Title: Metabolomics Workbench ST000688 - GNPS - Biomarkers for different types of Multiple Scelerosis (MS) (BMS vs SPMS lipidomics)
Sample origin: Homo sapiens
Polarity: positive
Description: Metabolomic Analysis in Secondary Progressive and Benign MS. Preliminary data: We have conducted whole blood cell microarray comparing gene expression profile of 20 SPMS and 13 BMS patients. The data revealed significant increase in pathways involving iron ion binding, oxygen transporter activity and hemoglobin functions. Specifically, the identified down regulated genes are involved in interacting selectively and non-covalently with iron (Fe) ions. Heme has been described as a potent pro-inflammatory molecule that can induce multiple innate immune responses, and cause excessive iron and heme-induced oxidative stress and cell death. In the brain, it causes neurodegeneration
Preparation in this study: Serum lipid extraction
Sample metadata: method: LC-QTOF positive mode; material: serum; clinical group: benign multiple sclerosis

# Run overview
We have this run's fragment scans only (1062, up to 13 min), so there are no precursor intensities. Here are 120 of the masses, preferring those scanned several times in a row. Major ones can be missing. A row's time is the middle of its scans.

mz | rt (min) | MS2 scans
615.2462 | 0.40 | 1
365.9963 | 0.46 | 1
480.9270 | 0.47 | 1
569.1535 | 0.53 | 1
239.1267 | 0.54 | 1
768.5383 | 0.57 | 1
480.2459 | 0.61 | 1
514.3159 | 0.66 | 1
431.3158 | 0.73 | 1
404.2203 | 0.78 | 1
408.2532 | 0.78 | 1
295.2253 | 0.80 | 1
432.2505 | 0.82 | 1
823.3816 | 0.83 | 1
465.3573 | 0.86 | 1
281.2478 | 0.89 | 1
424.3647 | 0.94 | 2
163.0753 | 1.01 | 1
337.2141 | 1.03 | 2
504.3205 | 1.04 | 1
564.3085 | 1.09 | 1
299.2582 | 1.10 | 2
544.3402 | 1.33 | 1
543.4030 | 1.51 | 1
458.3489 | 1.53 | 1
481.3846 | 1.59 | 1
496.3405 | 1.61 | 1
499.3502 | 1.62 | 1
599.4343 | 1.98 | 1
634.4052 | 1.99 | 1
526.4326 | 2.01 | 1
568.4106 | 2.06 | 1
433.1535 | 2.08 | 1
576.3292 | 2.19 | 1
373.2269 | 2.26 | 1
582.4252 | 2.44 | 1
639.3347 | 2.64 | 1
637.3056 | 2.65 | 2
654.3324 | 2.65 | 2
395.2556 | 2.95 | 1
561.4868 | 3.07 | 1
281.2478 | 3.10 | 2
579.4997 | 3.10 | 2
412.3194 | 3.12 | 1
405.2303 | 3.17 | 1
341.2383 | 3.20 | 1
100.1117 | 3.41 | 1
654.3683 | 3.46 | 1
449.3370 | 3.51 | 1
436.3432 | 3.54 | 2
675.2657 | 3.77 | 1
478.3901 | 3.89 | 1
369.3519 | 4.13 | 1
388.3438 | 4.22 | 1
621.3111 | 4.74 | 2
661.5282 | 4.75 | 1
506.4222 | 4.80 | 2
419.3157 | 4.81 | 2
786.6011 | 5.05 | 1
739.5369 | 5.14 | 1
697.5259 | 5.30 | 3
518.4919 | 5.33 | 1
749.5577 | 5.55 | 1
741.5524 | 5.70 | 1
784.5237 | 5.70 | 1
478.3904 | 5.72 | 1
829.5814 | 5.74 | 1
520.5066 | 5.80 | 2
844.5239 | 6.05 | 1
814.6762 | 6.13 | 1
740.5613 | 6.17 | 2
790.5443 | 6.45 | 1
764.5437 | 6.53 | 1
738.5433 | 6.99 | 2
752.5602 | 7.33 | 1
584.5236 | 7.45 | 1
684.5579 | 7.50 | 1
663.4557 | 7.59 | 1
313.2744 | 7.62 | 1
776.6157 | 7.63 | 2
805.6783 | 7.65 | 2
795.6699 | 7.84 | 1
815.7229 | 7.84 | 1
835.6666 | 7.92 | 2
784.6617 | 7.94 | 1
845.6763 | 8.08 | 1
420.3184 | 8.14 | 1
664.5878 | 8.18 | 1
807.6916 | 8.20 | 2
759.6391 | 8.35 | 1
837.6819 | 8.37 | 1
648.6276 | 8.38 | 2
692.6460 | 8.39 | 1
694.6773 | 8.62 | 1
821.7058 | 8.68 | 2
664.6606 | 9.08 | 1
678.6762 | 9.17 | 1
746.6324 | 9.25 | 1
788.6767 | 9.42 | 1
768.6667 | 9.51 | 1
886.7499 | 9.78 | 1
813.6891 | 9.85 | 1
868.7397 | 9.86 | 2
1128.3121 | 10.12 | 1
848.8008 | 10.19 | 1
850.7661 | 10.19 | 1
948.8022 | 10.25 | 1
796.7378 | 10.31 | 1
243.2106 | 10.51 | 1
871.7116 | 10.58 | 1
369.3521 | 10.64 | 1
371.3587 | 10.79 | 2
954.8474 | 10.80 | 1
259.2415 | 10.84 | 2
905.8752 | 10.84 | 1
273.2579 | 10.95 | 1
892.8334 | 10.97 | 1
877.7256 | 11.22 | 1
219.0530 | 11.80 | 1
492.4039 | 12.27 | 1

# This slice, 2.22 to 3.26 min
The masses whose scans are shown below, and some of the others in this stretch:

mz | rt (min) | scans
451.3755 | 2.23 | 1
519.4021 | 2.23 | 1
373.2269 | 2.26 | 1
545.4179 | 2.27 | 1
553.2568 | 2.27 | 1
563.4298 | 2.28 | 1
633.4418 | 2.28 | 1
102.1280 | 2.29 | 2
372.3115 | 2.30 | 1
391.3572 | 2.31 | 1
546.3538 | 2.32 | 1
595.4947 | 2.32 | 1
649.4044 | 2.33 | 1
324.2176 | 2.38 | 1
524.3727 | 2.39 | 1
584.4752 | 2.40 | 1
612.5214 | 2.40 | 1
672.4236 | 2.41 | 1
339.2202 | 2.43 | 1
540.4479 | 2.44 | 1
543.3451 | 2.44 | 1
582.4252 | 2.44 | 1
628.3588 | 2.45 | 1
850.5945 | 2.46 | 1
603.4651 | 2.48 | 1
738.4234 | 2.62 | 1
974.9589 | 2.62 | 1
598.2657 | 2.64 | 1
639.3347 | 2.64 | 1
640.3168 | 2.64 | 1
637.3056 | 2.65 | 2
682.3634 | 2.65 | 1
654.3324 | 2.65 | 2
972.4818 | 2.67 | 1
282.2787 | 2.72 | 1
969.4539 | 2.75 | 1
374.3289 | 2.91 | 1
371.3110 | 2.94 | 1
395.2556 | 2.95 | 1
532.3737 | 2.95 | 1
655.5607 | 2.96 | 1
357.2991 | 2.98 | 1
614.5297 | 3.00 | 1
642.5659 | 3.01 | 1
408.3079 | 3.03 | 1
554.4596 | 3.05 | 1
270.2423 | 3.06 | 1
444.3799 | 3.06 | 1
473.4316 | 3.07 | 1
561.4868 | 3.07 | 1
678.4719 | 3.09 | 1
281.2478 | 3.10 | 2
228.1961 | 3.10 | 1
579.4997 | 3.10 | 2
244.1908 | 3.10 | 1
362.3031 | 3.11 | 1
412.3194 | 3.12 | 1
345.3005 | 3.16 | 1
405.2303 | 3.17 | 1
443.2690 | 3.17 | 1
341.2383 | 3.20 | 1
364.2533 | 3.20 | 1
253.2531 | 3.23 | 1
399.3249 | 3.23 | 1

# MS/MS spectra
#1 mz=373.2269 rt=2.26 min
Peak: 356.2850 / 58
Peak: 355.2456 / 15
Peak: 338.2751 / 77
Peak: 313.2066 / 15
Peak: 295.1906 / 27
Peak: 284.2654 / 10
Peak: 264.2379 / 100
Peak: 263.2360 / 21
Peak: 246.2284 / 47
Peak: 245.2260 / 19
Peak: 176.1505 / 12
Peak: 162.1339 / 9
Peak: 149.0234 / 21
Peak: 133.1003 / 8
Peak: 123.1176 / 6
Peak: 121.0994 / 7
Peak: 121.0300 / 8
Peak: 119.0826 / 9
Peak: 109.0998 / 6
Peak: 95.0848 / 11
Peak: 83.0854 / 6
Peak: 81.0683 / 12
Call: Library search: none. Formula: undetermined. By mass alone: 133.1003 C10H13+, 95.0848 C7H11+, 83.0854 C6H11+.

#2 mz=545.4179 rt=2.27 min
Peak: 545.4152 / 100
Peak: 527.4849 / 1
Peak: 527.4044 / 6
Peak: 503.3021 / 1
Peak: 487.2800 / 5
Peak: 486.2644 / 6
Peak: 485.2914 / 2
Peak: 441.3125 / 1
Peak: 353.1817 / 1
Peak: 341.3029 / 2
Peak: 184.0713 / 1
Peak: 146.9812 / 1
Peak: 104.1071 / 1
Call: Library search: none. Formula: undetermined. Mass differences fit H2O to 527.4044. By mass alone: 104.1071 C5H14NO+. Commonly read as 104.1071 (choline), though other structures fit.

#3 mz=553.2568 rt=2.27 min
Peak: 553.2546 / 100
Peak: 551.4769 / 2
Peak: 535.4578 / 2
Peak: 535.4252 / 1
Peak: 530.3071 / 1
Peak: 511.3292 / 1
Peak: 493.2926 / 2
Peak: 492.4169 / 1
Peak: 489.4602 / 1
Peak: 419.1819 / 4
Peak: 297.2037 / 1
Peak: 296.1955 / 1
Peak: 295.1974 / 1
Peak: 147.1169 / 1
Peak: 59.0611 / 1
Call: Tentative composition C33H38NaO6+. This ion alone may not settle the call.

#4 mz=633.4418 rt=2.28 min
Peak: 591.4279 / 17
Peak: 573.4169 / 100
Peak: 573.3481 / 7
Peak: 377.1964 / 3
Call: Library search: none. Formula: undetermined. Mass differences fit C2H2O to 591.4279, C2H4O2 to 573.4169.

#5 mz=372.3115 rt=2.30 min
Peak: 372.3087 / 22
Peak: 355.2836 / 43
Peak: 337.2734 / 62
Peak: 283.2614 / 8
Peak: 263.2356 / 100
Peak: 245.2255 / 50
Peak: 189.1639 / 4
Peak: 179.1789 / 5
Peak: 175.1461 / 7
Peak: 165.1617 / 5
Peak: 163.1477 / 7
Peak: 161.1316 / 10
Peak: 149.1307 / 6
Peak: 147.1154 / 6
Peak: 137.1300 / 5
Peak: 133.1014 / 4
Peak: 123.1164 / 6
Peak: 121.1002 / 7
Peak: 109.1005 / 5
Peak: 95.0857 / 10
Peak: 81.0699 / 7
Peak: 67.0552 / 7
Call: The ion is C21H42NO4+. Class: Fatty Acyls.
Peak assignments: 372.3087 C21H42NO4+ precursor; 355.2836 C21H39O4+; 337.2734 C21H37O3+; 283.2614 C18H35O2+; 263.2356 C18H31O+; 245.2255 C18H29+; 189.1639 C14H21+; 179.1789 C13H23+; 163.1477 C12H19+; 161.1316 C12H17+; 147.1154 C11H15+; 133.1014 C10H13+; 123.1164 C9H15+; 121.1002 C9H13+; 109.1005 C8H13+; 95.0857 C7H11+; 81.0699 C6H9+

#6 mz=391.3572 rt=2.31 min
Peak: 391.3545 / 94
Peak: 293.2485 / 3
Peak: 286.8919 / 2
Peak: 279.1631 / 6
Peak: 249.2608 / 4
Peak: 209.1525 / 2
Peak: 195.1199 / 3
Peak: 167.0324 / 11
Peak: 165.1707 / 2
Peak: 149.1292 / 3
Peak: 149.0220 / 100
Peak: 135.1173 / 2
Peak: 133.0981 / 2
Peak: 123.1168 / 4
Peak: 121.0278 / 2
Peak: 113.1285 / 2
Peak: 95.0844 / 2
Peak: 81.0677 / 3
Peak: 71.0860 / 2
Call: Tentative composition C26H47O2+. May be an in-source fragment.

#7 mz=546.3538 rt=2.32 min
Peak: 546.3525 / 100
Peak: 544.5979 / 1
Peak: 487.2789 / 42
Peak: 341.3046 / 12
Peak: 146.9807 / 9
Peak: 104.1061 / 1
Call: A weak lead: LPC 18:0, C26H54NO7P, [M+Na]+.
Peak assignments: 546.3525 C26H54NNaO7P+ precursor; 487.2789 C23H45NaO7P+; 341.3046 C21H41O3+; 146.9807 C2H5NaO4P+

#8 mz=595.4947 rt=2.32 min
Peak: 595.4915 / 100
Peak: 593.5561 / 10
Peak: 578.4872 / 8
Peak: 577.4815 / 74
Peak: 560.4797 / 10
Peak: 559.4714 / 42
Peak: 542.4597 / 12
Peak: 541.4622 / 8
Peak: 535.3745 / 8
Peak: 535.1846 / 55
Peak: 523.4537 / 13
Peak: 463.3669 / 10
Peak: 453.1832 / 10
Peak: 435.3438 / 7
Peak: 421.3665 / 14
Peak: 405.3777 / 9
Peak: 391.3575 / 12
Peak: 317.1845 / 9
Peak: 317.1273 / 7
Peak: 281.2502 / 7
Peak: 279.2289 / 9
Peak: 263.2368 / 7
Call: The ion is C36H67O6+.
Peak assignments: 595.4915 C36H67O6+ precursor; 577.4815 C36H65O5+; 560.4797 C36H64O4+•; 559.4714 C36H63O4+; 541.4622 C36H61O3+; 435.3438 C27H47O4+; 421.3665 C27H49O3+; 391.3575 C26H47O2+; 263.2368 C18H31O+

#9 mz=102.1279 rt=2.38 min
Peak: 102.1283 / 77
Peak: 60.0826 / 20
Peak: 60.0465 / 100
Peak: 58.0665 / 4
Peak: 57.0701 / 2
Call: Tentative composition C6H16N+.

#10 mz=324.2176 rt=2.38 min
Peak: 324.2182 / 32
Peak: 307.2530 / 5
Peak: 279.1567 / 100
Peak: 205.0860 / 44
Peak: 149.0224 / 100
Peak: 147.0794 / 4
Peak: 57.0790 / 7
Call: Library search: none. Formula candidates: C18H30NO4+ 0.62. If right, neutral C18H29NO4, [M+H]+. Assuming C18H30NO4+: fragment formulas: 279.1567 C16H23O4+, 149.0224 C8H5O3+.

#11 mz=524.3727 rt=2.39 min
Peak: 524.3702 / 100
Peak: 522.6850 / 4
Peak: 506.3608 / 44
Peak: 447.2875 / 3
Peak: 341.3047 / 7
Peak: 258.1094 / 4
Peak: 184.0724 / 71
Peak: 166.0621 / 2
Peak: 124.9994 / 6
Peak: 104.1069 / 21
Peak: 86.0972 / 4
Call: Appears at about the same time as scan 7, and together they fit one molecule, C26H54NO7P, as [M+Na]+ there and [M+H]+ here. lysophosphatidylcholine; LPC 18:0; C26H54NO7P; [M+H]+.
Peak assignments: 524.3702 C26H55NO7P+ precursor; 506.3608 C26H53NO6P+; 341.3047 C21H41O3+; 258.1094 C8H21NO6P+; 184.0724 C5H15NO4P+; 124.9994 C2H6O4P+; 104.1069 C5H14NO+; 86.0972 C5H12N+

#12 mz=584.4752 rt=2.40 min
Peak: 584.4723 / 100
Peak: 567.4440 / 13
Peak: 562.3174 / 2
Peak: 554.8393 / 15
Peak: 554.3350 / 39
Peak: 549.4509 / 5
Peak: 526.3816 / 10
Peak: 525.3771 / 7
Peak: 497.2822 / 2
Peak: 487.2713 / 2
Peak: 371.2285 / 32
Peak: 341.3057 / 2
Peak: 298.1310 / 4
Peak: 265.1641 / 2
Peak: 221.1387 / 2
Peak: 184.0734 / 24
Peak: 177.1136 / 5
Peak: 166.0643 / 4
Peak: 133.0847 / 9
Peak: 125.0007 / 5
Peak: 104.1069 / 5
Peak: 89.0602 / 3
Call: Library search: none. Formula: undetermined. Mass differences fit NH3 to 567.4440. By mass alone: 104.1069 C5H14NO+, 89.0602 C4H9O2+.

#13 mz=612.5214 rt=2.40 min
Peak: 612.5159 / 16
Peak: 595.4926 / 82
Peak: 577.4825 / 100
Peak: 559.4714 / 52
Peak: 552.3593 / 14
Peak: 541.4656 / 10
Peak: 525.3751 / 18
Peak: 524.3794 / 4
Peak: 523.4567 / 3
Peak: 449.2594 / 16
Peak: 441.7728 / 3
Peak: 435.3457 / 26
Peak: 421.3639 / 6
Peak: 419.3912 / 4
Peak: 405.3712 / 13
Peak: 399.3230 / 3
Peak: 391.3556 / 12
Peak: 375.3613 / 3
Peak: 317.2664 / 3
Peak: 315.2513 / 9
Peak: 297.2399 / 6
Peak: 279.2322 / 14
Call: C36H70NO6+; most likely C36H66O6 as [M+NH4]+. No structure assigned.
Peak assignments: 612.5159 C36H70NO6+ precursor; 595.4926 C36H67O6+; 577.4825 C36H65O5+; 559.4714 C36H63O4+; 421.3639 C27H49O3+; 405.3712 C27H49O2+; 391.3556 C26H47O2+; 315.2513 C18H35O4+; 297.2399 C18H33O3+; 279.2322 C18H31O2+

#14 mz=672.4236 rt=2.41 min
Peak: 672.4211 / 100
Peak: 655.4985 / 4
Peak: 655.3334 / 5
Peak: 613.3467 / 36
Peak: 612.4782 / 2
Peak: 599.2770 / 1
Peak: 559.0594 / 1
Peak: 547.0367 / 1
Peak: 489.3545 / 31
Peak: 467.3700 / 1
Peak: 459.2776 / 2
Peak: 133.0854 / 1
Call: Tentative composition C33H64NNaO9P+.
Peak assignments: 672.4211 C33H64NNaO9P+ precursor; 613.3467 C30H55NaO9P+

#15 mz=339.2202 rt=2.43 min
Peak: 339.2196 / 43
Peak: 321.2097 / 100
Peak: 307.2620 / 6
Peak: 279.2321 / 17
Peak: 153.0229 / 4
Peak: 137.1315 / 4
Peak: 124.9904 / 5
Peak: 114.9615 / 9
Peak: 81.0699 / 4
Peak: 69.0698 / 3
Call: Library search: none. Formula candidates: C18H32N2O2P+ 0.15; C16H35O5S+ 0.10. Mass differences fit H2O to 321.2097.

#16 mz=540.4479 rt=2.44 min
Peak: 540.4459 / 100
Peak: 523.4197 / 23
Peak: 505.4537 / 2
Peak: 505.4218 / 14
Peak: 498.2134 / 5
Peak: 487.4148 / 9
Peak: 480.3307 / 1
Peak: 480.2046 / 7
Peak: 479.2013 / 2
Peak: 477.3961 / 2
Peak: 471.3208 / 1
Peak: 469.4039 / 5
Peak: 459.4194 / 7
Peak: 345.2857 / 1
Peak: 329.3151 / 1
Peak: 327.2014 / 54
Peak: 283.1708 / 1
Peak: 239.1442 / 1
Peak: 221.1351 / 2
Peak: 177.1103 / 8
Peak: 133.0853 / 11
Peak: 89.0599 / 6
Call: C28H62NO8+; most likely C28H58O8 as [M+NH4]+. No structure assigned. A better scan would help confirm this.
Peak assignments: 540.4459 C28H62NO8+ precursor; 523.4197 C28H59O8+; 327.2014 C14H31O8+
Chance of each structure for C28H58O8 [M+NH4]+: CCCCCCCCCCCCCCOCCOCCOCCOCCOCCOCCOCCO (30%); CCCCCCCCCCCCC(C)OCCOCCOCCOCCOCCOCCOCCO (in silico) (4%); none of these (66%)

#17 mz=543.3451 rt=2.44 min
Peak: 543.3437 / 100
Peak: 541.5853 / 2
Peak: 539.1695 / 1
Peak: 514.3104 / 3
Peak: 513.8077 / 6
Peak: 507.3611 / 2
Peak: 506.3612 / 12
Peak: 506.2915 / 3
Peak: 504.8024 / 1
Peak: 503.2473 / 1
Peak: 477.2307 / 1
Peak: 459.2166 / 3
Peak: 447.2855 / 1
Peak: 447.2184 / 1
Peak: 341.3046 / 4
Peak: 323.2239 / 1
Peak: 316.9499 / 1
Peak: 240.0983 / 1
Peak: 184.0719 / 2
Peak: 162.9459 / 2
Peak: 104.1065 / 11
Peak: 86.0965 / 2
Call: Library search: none. Formula: undetermined. By mass alone: 104.1065 C5H14NO+, 86.0965 C5H12N+. Commonly read as 104.1065 (choline), though other structures fit.

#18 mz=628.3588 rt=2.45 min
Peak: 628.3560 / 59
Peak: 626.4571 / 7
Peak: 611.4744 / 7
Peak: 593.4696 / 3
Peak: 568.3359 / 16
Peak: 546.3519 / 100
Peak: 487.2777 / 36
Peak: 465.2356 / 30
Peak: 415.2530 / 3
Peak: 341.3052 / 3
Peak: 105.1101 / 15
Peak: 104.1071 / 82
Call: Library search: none. Formula: undetermined. Mass differences fit C2H4O2 to 568.3359. By mass alone: 104.1071 C5H14NO+. Commonly read as 104.1071 (choline), though other structures fit.

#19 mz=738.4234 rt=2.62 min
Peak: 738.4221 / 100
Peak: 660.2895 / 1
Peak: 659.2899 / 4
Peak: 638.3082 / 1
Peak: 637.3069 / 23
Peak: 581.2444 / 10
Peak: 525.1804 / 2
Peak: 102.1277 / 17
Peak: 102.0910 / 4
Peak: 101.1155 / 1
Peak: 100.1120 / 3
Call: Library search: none. Formula candidates: C35H64NO15+ 0.19. By mass alone: 102.1277 C6H16N+, 100.1120 C6H14N+.

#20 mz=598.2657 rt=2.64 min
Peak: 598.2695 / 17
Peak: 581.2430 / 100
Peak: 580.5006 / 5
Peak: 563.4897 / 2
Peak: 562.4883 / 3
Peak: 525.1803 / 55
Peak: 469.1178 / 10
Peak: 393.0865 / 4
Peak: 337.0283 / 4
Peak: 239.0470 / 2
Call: Level 4: C23H45NO15 | [M+Na]+.
Peak assignments: 598.2695 C23H45NNaO15+ precursor; 581.2430 C23H42NaO15+; 525.1803 C19H34NaO15+; 469.1178 C15H26NaO15+; 393.0865 C11H21O15+

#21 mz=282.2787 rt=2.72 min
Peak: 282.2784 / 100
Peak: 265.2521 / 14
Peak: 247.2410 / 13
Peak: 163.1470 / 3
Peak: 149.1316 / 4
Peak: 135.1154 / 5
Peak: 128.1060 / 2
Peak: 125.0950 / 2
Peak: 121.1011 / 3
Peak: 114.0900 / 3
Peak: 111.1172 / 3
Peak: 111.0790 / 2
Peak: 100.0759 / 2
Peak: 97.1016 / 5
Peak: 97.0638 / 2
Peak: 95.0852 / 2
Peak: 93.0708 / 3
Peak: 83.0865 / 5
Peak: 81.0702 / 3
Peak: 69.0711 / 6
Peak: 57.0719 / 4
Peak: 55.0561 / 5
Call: C18H36NO+; most likely C18H35NO as [M+H]+. No structure assigned. Class: Fatty Acyls.
Peak assignments: 282.2784 C18H36NO+ precursor; 265.2521 C18H33O+; 247.2410 C18H31+; 149.1316 C11H17+; 128.1060 C7H14NO+; 125.0950 C8H13O+; 121.1011 C9H13+; 114.0900 C6H12NO+; 111.1172 C8H15+; 100.0759 C5H10NO+; 97.1016 C7H13+; 97.0638 C6H9O+; 95.0852 C7H11+; 81.0702 C6H9+

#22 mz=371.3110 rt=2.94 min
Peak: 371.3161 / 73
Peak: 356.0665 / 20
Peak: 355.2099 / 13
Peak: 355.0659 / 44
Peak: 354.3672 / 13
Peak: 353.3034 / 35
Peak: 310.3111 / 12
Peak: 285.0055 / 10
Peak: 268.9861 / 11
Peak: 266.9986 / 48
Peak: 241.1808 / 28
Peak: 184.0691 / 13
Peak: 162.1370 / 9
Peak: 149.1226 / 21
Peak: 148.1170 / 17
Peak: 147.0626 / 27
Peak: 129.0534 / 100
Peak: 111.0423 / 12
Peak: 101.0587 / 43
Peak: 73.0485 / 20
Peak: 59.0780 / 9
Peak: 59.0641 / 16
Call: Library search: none. Formula: undetermined.

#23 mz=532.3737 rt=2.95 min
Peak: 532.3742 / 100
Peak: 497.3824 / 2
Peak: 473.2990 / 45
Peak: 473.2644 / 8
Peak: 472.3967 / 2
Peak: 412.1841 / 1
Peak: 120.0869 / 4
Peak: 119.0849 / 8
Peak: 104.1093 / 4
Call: C26H56NNaO6P+; most likely C26H56NO6P as [M+Na]+. No structure assigned. Class: Glycerophospholipids.
Peak assignments: 532.3742 C26H56NNaO6P+ precursor; 473.2990 C23H47NaO6P+; 119.0849 C9H11+

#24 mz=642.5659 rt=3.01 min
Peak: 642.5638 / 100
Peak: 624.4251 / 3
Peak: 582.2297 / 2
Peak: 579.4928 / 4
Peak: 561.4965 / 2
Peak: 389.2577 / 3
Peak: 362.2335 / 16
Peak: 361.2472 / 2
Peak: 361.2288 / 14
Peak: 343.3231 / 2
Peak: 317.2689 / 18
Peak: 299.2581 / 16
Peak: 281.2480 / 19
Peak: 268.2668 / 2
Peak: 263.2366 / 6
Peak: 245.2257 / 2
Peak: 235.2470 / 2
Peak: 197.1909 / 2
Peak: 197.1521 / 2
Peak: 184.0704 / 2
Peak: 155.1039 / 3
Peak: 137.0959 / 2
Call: Tentative composition C38H76NO6+.
Peak assignments: 642.5638 C38H76NO6+ precursor; 317.2689 C18H37O4+; 299.2581 C18H35O3+; 281.2480 C18H33O2+; 263.2366 C18H31O+; 245.2257 C18H29+; 197.1521 C12H21O2+; 137.0959 C9H13O+
Chance of each structure for C38H72O6 [M+NH4]+: 4,7-di(decanoyloxy)octyl decanoate, CCCCCCCCCC(=O)OCCCC(CCC(C)OC(=O)CCCCCCCCC)OC(=O)CCCCCCCCC (7%); octyl 9,10-di(hexanoyloxy)octadecanoate, CCCCCCCCOC(=O)CCCCCCCC(OC(=O)CCCCC)C(CCCCCCCC)OC(=O)CCCCC (4%); none of these (89%)

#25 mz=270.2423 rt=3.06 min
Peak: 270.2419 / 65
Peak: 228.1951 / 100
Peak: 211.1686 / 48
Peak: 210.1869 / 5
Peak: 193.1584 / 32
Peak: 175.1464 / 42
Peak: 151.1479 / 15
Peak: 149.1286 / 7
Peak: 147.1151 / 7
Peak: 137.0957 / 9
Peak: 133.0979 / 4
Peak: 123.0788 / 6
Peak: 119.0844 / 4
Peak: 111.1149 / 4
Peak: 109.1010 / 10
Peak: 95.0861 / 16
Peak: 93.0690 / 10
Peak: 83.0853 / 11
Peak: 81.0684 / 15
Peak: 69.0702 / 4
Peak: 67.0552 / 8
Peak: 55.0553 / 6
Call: The ion is C16H32NO2+.
Peak assignments: 270.2419 C16H32NO2+ precursor; 228.1951 C13H26NO2+; 211.1686 C13H23O2+; 193.1584 C13H21O+; 151.1479 C11H19+; 137.0957 C9H13O+; 119.0844 C9H11+; 109.1010 C8H13+; 95.0861 C7H11+; 93.0690 C7H9+; 83.0853 C6H11+; 69.0702 C5H9+

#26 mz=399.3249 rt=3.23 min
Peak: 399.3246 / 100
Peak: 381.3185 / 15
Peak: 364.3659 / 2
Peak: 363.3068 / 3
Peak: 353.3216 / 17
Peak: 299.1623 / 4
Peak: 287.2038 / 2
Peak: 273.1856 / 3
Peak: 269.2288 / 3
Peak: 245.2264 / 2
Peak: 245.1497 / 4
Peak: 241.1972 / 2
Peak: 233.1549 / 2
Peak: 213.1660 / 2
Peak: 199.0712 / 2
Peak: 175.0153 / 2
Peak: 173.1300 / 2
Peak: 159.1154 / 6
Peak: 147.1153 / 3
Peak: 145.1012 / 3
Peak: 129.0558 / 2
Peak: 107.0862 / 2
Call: Tentative composition C27H43O2+.

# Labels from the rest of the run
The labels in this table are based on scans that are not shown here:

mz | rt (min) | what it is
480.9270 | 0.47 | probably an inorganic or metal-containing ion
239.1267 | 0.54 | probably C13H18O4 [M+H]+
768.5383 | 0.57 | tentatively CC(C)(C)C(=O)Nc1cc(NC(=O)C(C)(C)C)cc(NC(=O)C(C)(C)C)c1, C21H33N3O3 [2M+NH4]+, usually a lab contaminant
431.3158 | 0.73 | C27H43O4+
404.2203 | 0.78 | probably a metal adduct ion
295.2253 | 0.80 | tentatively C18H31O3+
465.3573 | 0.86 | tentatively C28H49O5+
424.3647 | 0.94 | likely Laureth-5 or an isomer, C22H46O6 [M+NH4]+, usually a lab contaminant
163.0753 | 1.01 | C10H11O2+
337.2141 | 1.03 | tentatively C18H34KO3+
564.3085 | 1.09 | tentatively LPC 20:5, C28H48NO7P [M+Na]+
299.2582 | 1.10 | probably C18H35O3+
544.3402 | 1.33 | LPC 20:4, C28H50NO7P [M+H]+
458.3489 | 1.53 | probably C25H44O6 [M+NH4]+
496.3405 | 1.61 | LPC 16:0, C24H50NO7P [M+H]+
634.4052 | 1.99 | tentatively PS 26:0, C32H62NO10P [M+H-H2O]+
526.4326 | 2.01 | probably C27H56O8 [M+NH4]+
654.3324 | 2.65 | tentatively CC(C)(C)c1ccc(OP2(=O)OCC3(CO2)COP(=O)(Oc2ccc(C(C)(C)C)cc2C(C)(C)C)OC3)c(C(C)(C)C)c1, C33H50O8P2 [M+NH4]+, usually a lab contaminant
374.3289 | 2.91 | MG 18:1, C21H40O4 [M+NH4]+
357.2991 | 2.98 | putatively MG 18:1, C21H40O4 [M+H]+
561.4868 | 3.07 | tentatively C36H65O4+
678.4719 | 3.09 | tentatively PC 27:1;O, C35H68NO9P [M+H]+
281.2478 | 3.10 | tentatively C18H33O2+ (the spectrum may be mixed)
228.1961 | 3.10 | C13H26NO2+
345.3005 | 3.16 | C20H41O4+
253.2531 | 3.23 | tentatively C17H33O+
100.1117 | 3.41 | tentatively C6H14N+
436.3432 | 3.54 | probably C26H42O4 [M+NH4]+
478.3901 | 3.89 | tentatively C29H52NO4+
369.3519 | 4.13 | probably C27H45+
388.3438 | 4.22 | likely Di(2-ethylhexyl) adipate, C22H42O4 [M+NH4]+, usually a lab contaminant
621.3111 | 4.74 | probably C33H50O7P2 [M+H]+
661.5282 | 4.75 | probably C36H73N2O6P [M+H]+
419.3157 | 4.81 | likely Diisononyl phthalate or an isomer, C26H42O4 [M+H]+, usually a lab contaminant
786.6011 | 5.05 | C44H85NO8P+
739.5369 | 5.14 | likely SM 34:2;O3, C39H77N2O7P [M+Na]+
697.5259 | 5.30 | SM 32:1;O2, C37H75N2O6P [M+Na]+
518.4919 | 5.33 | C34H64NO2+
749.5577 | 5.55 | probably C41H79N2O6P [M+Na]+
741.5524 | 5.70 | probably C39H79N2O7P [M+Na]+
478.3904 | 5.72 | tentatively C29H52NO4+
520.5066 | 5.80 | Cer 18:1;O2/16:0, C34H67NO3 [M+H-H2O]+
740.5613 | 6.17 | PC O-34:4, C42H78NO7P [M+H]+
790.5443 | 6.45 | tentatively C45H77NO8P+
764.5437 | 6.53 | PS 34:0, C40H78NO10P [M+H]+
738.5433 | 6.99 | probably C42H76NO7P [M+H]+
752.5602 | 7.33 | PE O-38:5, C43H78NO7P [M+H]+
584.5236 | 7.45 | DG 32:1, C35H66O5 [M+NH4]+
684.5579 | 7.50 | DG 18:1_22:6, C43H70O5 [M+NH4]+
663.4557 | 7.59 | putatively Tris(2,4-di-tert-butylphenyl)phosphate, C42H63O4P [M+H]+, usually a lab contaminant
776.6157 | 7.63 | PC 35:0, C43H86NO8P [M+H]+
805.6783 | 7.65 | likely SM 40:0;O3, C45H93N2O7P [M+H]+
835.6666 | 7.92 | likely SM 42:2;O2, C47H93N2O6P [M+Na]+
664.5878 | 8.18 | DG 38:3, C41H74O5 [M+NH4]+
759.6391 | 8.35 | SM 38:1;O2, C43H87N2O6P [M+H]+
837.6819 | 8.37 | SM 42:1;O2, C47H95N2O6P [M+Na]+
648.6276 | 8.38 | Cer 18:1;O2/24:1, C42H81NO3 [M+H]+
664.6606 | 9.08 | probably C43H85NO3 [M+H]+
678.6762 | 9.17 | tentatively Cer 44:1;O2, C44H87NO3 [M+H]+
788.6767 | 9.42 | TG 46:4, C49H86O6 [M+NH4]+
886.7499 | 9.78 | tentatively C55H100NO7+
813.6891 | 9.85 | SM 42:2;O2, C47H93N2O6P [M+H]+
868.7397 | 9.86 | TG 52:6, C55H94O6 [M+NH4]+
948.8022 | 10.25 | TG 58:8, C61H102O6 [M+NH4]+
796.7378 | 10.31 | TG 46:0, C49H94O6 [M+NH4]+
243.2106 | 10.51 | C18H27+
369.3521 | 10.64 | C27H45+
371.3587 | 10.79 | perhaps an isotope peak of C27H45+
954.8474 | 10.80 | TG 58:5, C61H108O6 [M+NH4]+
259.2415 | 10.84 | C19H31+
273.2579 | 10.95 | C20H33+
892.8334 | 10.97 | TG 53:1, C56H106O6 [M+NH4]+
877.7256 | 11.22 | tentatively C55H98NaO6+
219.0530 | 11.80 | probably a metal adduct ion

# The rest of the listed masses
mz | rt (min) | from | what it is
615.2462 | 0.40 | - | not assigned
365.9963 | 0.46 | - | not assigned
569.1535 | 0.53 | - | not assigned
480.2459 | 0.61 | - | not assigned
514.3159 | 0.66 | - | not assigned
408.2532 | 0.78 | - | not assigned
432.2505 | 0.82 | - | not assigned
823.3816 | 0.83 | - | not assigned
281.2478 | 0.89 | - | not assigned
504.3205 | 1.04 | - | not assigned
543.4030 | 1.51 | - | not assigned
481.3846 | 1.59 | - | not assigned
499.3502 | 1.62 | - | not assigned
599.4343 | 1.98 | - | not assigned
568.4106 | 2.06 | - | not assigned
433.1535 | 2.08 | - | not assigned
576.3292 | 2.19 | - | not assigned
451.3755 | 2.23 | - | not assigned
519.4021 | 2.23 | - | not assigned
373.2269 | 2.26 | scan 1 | not assigned
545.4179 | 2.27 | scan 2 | not assigned
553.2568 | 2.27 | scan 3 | tentatively C33H38NaO6+
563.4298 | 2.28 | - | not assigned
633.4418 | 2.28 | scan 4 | not assigned
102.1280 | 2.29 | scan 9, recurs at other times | tentatively C6H16N+ (perhaps background, or a peak's tail)
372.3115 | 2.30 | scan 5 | C21H42NO4+
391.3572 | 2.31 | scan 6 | tentatively C26H47O2+
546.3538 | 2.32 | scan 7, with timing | probably [M+Na]+ of the molecule that gives 524.3727 (LPC 18:0)
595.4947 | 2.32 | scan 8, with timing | probably [M+H]+ of the molecule that gives 612.5214 (C36H66O6)
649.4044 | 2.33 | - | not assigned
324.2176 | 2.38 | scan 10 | not assigned
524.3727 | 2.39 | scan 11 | LPC 18:0, C26H54NO7P [M+H]+
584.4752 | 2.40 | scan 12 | not assigned
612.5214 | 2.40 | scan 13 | probably C36H66O6 [M+NH4]+
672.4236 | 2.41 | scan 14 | tentatively C33H64NNaO9P+
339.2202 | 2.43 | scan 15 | not assigned
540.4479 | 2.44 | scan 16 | probably C28H58O8 [M+NH4]+
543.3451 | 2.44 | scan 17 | not assigned
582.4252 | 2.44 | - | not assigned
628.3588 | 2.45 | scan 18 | not assigned
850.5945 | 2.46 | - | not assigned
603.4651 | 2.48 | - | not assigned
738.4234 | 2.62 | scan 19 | not assigned
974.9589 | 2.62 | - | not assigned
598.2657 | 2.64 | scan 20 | probably C23H45NO15 [M+Na]+
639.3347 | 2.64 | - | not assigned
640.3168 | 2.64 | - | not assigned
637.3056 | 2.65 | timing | probably [M+H]+ of the molecule that gives 654.3324 (C33H50O8P2), usually a lab contaminant
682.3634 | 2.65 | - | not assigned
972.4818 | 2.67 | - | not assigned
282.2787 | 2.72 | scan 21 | probably C18H35NO [M+H]+
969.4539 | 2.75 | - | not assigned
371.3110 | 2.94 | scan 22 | not assigned
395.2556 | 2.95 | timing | probably [M+K]+ of the molecule that gives 357.2991 (putatively MG 18:1)
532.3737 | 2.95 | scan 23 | probably C26H56NO6P [M+Na]+
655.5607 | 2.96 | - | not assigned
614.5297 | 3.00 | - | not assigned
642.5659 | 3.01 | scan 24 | tentatively C38H76NO6+
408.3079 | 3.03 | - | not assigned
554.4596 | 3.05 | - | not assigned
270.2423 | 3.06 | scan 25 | C16H32NO2+
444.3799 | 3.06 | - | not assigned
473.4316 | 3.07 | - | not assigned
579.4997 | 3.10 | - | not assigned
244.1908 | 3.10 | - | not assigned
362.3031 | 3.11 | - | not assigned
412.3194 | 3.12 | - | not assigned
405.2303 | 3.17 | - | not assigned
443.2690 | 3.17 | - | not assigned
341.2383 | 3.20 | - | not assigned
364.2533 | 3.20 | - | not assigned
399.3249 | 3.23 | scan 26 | tentatively C27H43O2+
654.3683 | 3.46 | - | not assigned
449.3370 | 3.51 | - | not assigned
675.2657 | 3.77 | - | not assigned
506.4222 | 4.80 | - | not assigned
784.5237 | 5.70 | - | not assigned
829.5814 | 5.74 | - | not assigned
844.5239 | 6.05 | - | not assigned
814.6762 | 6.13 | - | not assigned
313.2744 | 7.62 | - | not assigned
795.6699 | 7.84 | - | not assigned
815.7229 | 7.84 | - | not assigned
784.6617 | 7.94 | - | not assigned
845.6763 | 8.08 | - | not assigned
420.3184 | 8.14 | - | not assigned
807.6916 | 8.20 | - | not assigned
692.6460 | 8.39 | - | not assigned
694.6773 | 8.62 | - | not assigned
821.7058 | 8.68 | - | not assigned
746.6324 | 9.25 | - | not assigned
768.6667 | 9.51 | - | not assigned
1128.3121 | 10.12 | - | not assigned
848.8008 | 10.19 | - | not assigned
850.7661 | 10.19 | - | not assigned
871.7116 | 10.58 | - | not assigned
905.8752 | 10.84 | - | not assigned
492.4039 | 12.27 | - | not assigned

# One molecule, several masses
- At 2.39 min, 2 masses probably come from one molecule, LPC 18:0 (C26H54NO7P): 524.3727 [M+H]+ and 546.3538 [M+Na]+.
- At 2.40 min, 2 masses probably come from one molecule, C36H66O6: 612.5214 [M+NH4]+ and 595.4947 [M+H]+.
- At 2.65 min, 2 masses probably come from one molecule, tentatively CC(C)(C)c1ccc(OP2(=O)OCC3(CO2)COP(=O)(Oc2ccc(C(C)(C)C)cc2C(C)(C)C)OC3)c(C(C)(C)C)c1 (C33H50O8P2), usually a lab contaminant: 654.3324 [M+NH4]+ and 637.3056 [M+H]+.
- At 2.98 min, 2 masses probably come from one molecule, putatively MG 18:1 (C21H40O4): 357.2991 [M+H]+ and 395.2556 [M+K]+.